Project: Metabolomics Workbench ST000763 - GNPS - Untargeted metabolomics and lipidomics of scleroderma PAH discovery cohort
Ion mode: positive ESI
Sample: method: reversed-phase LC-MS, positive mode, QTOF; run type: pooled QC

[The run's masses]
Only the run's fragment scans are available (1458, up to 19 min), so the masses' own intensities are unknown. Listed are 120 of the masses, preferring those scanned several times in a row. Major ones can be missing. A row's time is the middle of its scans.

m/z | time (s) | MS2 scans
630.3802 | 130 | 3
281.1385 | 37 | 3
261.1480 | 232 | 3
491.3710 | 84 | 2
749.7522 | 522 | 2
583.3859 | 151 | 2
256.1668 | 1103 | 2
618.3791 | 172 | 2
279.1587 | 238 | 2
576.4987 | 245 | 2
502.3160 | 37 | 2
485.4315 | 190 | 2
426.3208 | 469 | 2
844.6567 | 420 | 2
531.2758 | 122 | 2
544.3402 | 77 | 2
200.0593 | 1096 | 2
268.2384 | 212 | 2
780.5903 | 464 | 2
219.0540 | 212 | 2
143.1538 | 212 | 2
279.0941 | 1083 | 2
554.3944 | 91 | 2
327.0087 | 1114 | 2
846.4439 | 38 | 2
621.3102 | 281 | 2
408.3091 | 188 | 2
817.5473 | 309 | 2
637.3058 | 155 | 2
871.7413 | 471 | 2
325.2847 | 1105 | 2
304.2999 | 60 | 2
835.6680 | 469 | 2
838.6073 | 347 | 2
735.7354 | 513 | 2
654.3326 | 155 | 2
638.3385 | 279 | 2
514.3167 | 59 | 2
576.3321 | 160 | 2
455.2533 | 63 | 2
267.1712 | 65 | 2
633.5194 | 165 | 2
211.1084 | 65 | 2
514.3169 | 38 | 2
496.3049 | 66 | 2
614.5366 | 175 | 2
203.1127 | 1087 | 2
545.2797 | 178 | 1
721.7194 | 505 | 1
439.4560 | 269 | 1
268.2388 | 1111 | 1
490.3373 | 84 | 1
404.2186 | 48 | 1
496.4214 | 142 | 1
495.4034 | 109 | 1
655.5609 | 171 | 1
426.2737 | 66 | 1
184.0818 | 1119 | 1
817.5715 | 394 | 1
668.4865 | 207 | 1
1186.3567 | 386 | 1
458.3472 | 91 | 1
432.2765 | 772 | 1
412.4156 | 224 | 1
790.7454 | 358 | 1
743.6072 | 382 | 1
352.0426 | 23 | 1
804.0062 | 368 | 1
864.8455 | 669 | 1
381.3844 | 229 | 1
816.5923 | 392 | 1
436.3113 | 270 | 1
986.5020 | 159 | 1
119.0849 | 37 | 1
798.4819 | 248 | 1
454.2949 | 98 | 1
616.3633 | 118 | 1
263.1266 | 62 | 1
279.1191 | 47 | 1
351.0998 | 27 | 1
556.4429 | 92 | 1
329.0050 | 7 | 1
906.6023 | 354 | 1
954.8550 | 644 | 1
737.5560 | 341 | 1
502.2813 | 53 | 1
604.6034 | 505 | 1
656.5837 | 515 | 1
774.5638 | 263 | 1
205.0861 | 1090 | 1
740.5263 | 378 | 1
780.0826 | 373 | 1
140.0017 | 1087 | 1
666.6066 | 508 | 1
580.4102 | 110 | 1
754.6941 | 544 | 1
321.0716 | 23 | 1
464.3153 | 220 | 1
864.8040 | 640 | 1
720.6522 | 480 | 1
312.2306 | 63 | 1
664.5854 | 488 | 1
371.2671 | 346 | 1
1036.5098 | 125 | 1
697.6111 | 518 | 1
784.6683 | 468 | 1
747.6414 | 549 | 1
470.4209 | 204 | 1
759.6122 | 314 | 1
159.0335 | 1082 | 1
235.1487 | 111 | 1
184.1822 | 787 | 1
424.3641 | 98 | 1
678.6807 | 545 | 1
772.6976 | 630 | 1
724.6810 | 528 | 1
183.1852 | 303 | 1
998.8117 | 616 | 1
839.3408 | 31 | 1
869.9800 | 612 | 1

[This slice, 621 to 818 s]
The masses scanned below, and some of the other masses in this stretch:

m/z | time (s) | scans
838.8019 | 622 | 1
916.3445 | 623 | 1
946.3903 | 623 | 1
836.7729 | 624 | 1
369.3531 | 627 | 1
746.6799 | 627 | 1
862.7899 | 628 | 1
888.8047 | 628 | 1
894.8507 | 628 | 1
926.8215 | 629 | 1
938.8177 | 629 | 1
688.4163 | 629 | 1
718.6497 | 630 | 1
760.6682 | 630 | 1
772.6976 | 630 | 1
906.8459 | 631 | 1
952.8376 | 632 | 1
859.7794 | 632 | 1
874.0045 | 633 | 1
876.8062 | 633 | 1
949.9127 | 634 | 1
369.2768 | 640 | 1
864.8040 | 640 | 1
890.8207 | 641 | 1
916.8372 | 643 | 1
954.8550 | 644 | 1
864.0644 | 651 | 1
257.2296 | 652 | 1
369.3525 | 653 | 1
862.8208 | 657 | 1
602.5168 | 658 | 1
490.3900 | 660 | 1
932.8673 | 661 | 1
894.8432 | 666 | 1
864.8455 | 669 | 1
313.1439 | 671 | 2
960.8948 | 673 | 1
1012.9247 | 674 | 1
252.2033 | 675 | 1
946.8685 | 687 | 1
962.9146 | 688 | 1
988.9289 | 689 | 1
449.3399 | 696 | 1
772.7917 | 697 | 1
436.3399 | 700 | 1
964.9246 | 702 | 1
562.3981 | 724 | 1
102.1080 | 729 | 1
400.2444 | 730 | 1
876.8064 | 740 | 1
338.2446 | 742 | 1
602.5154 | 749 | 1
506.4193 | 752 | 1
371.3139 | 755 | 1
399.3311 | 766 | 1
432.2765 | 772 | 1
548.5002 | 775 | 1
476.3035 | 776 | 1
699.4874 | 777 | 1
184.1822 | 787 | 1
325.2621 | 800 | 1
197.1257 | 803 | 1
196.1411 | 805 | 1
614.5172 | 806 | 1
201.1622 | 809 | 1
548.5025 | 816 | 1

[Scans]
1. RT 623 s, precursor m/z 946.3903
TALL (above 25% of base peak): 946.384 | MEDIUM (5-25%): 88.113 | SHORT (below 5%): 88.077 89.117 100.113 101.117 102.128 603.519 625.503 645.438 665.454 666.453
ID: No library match. No confident formula. By mass alone: 102.128 C6H16N+, 100.113 C6H14N+, 88.113 C5H14N+, 88.077 C4H10NO+.

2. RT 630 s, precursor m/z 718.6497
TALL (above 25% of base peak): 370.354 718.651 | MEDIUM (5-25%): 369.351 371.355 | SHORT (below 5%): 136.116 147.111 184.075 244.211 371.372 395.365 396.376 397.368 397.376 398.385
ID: Ion formula C49H84NO2+; adduct and structure open.

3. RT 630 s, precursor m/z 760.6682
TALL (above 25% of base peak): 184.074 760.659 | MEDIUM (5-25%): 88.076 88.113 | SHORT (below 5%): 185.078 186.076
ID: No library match. No confident formula. By mass alone: 88.113 C5H14N+, 88.076 C4H10NO+.

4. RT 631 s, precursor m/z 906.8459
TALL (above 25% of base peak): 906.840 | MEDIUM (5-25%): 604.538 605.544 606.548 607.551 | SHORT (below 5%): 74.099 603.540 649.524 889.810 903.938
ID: Tentative composition C57H110NO6+. The selected precursor is its M+2 isotope peak.

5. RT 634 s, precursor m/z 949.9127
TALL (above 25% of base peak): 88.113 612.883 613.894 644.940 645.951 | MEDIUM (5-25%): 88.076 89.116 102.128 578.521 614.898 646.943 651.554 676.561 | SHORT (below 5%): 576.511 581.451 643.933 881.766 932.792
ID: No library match. No confident formula. By mass alone: 102.128 C6H16N+, 88.113 C5H14N+, 88.076 C4H10NO+.

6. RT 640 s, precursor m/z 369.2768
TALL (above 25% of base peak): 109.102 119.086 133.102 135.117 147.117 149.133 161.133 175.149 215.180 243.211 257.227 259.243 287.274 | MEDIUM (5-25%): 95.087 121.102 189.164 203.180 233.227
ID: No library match. Tentative formulas, best first: C25H37O2+, score 0.30; C20H37N2O4+, score 0.14; C23H38NaO2+, score 0.09. By mass alone: 161.133 C12H17+, 149.133 C11H17+, 147.117 C11H15+, 135.117 C10H15+, 133.102 C10H13+, 121.102 C9H13+, 119.086 C9H11+, 109.102 C8H13+, 95.087 C7H11+.

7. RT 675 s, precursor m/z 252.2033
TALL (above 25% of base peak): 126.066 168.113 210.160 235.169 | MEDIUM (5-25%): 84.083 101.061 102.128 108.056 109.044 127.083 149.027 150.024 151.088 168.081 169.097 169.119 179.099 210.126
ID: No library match. No confident formula. By mass alone: 102.128 C6H16N+.

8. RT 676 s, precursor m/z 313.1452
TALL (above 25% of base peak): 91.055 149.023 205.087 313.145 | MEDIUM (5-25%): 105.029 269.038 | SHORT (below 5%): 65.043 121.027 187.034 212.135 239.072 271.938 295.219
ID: [M+H]+ of C19H20O4; probably Benzyl butyl phthalate, CCCCOC(=O)c1ccccc1C(=O)OCc1ccccc1 or a near isomer. Class: Benzene and substituted derivatives.
Chance of each structure for C19H20O4 [M+H]+:
Benzyl butyl phthalate, CCCCOC(=O)c1ccccc1C(=O)OCc1ccccc1 (44%)
none of these (56%)
Peak formulas, by exact mass:
91.055 C7H7+
149.023 C8H5O3+
205.087 C12H13O3+
239.072 C15H11O3+
313.145 precursor

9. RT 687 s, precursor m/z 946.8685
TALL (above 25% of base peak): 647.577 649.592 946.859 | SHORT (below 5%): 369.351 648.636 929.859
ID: Tentative composition C63H112NO4+.
Chance of each structure for C63H108O4 [M+NH4]+:
CCCCCC=CCC=CCCCCCCCC(=O)OC(CC=CCCCCCCCC(=O)OC1CCC2(C)C(=CCC3C2CCC2(C)C(C(C)CCCC(C)C)CCC32)C1)CCCCCC (in silico) (20%)
none of these (80%)
Peak formulas, by exact mass:
647.577 C45H75O2+
649.592 C45H77O2+
946.859 precursor

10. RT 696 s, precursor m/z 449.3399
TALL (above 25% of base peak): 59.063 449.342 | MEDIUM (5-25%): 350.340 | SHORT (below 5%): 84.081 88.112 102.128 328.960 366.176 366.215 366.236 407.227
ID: Tentative composition C29H46NaO2+. Another ion of the same compound would help confirm this.

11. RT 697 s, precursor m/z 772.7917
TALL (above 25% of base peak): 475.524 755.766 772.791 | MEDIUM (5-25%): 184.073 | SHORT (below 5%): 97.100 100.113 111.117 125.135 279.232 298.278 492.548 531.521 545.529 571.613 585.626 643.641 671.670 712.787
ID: Tentative composition C52H102NO2+.
Peak formulas, by exact mass:
279.232 C18H31O2+
475.524 C34H67+
492.548 C34H70N+
643.641 C44H83O2+
755.766 C52H99O2+
772.791 precursor

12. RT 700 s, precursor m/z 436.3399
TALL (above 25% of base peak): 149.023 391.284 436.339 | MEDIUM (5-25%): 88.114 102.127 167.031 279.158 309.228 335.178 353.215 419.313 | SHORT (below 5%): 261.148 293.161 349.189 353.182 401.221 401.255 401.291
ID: C26H46NO4+; most likely C26H42O4 as [M+NH4]+. No structure assigned. A better scan would help confirm this.
Peak formulas, by exact mass:
149.023 C8H5O3+
279.158 C16H23O4+
391.284 C24H39O4+
419.313 C26H43O4+
436.339 precursor

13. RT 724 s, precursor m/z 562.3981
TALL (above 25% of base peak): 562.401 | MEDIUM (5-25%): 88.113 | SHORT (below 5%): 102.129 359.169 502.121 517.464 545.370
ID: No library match. No confident formula. Mass differences fit NH3 to 545.370. By mass alone: 88.113 C5H14N+.

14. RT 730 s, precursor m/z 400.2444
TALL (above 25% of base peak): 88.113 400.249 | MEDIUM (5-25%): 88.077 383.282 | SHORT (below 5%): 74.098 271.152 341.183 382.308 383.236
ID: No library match. Tentative formulas, best first: C19H34N3O6+, score 0.42. By mass alone: 88.113 C5H14N+, 88.077 C4H10NO+.

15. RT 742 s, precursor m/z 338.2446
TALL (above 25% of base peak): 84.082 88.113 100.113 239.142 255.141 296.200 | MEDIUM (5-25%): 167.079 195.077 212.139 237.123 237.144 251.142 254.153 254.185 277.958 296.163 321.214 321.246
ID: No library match. No confident formula. By mass alone: 100.113 C6H14N+, 88.113 C5H14N+, 84.082 C5H10N+. Commonly read as 84.082 (lysine or pipecolate immonium), though other structures fit.

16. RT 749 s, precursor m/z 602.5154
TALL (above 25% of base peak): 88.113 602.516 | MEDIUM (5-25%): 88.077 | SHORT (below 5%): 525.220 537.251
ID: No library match. Tentative formulas, best first: C38H68NO4+, score 0.50. By mass alone: 88.113 C5H14N+, 88.077 C4H10NO+.

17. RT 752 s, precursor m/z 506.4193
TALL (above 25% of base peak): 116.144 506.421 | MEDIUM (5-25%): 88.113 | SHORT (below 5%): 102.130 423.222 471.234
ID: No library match. Tentative formulas, best first: C31H56NO4+, score 0.43. By mass alone: 116.144 C7H18N+, 88.113 C5H14N+.

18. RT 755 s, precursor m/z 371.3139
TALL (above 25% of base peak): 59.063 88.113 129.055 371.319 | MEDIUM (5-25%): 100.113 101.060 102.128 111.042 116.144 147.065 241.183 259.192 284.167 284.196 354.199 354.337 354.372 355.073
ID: Tentative composition C22H43O4+. A better scan would help confirm this.

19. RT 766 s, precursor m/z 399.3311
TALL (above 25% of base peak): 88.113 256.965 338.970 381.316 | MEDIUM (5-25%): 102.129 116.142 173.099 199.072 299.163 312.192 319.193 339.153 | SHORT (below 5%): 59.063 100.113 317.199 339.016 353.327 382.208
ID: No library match. No confident formula. By mass alone: 102.129 C6H16N+, 88.113 C5H14N+.

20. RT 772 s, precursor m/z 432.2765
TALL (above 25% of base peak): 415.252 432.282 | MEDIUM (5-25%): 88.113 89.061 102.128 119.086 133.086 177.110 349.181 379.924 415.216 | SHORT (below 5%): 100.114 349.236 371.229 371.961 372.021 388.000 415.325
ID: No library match. Tentative formulas, best first: C22H42NO5S+, score 0.20. By mass alone: 119.086 C9H11+, 102.128 C6H16N+, 89.061 C4H9O2+, 88.113 C5H14N+.

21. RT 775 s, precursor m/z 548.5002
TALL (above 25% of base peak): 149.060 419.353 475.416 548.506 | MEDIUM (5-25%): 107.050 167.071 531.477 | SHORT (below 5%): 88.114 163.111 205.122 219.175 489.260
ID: [M+NH4]+ of C35H62O3; probably Irganox 1076, CCCCCCCCCCCCCCCCCCOC(=O)CCc1cc(C(C)(C)C)c(O)c(C(C)(C)C)c1 or a near isomer.
Chance of each structure for C35H62O3 [M+NH4]+:
Irganox 1076, CCCCCCCCCCCCCCCCCCOC(=O)CCc1cc(C(C)(C)C)c(O)c(C(C)(C)C)c1 (45%)
octadecyl 3-(2,3-ditert-butyl-4-hydroxyphenyl)propanoate, CCCCCCCCCCCCCCCCCCOC(=O)CCc1ccc(O)c(C(C)(C)C)c1C(C)(C)C (3%)
none of these (52%)
Peak formulas, by exact mass:
107.050 C7H7O+
149.060 C9H9O2+
163.111 C11H15O+
167.071 C9H11O3+
419.353 C27H47O3+
475.416 C31H55O3+
531.477 C35H63O3+
548.506 precursor

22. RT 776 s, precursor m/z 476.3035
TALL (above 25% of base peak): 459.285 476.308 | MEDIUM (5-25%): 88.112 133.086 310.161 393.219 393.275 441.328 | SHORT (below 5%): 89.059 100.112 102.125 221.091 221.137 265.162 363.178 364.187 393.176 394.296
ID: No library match. No confident formula. By mass alone: 100.112 C6H14N+, 89.059 C4H9O2+, 88.112 C5H14N+.

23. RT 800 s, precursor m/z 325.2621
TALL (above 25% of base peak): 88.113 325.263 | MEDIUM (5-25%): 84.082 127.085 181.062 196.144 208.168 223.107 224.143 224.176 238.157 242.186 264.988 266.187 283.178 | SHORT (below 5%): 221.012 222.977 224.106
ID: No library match. No confident formula. By mass alone: 88.113 C5H14N+, 84.082 C5H10N+.

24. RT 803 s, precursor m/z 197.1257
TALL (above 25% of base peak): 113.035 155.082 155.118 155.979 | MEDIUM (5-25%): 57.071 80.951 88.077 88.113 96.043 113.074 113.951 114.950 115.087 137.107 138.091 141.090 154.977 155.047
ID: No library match. No confident formula. By mass alone: 115.087 C5H11N2O+, 88.113 C5H14N+.

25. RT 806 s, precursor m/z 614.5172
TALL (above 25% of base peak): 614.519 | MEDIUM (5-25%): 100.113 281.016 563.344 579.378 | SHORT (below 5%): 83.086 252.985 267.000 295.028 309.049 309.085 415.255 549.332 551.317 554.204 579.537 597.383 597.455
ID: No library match. No confident formula. By mass alone: 100.113 C6H14N+, 83.086 C6H11+.

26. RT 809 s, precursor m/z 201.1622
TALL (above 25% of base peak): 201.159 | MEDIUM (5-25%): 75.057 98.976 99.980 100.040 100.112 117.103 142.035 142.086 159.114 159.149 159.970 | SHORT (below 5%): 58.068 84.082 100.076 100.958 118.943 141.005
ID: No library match. No confident formula. By mass alone: 117.103 C5H13N2O+, 100.040 C4H6NO2+, 84.082 C5H10N+, 75.057 C2H7N2O+. Commonly read as 84.082 (lysine or pipecolate immonium), though other structures fit.

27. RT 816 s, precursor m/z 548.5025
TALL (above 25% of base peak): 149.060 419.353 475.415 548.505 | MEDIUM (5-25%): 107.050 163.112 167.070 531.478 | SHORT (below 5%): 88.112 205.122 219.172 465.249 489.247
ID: [M+NH4]+ of C35H62O3; probably Irganox 1076, CCCCCCCCCCCCCCCCCCOC(=O)CCc1cc(C(C)(C)C)c(O)c(C(C)(C)C)c1 or a near isomer.
Chance of each structure for C35H62O3 [M+NH4]+:
Irganox 1076, CCCCCCCCCCCCCCCCCCOC(=O)CCc1cc(C(C)(C)C)c(O)c(C(C)(C)C)c1 (45%)
octadecyl 3-(2,3-ditert-butyl-4-hydroxyphenyl)propanoate, CCCCCCCCCCCCCCCCCCOC(=O)CCc1ccc(O)c(C(C)(C)C)c1C(C)(C)C (3%)
none of these (52%)
Peak formulas, by exact mass:
107.050 C7H7O+
149.060 C9H9O2+
163.112 C11H15O+
167.070 C9H11O3+
419.353 C27H47O3+
475.415 C31H55O3+
531.478 C35H63O3+
548.505 precursor

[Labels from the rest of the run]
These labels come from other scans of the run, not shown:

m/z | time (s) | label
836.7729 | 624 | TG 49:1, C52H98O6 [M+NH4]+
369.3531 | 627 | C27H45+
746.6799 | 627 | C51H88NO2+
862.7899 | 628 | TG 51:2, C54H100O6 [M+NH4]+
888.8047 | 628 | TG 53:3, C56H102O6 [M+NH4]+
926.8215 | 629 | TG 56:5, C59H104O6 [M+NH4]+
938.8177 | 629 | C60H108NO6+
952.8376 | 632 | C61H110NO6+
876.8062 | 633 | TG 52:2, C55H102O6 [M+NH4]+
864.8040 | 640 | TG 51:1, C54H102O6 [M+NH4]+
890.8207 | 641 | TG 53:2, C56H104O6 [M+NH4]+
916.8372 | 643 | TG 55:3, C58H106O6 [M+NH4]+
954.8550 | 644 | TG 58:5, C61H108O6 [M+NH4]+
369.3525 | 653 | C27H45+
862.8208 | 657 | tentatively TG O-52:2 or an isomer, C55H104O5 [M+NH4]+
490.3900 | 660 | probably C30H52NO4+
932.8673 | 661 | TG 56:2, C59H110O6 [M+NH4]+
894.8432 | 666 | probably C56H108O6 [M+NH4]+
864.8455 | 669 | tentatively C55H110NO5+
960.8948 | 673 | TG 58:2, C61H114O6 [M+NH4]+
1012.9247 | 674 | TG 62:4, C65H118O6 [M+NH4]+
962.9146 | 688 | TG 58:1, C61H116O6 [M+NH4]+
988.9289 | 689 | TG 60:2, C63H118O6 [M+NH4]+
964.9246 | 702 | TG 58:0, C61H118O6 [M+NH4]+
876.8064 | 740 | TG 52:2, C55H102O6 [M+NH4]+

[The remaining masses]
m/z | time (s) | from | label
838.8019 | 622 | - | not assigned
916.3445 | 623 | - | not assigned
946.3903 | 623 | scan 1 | not assigned
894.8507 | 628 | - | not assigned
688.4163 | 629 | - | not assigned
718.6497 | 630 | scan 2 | probably C49H84NO2+
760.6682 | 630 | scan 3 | not assigned
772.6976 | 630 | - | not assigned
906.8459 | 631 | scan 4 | perhaps an isotope peak of C57H110NO6+
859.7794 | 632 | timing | probably [M+H]+ of the molecule that gives 876.8062 (TG 52:2)
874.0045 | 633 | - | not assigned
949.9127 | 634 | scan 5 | not assigned
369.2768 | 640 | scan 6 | not assigned
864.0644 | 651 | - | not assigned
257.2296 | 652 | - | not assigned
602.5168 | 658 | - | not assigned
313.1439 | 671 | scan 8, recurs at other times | likely Benzyl butyl phthalate or an isomer, C19H20O4 [M+H]+, usually a lab contaminant (perhaps background, or a peak's tail)
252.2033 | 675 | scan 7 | not assigned
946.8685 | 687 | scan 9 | tentatively C63H112NO4+
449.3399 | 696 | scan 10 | tentatively C29H46NaO2+
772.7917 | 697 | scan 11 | tentatively C52H102NO2+
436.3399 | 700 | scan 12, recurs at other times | probably C26H42O4 [M+NH4]+ (perhaps background, or a peak's tail)
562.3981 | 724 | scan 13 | not assigned
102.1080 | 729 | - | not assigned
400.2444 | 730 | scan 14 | not assigned
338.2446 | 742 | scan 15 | not assigned
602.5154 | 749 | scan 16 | not assigned
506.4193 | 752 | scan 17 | not assigned
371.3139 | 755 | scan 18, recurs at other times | tentatively C22H43O4+ (perhaps background, or a peak's tail)
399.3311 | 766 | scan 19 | not assigned
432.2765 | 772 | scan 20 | not assigned
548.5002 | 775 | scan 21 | likely Irganox 1076 or an isomer, C35H62O3 [M+NH4]+, usually a lab contaminant
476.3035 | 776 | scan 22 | not assigned
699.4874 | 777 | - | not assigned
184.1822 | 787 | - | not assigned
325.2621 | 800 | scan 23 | not assigned
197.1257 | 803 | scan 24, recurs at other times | not assigned (perhaps background, or a peak's tail)
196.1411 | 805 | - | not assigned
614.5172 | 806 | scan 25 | not assigned
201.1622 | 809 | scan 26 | not assigned
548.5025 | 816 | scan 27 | likely Irganox 1076 or an isomer, C35H62O3 [M+NH4]+, usually a lab contaminant

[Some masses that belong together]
- At 633 s, 2 masses probably come from one molecule, TG 52:2 (C55H102O6): 876.8062 [M+NH4]+ and 859.7794 [M+H]+.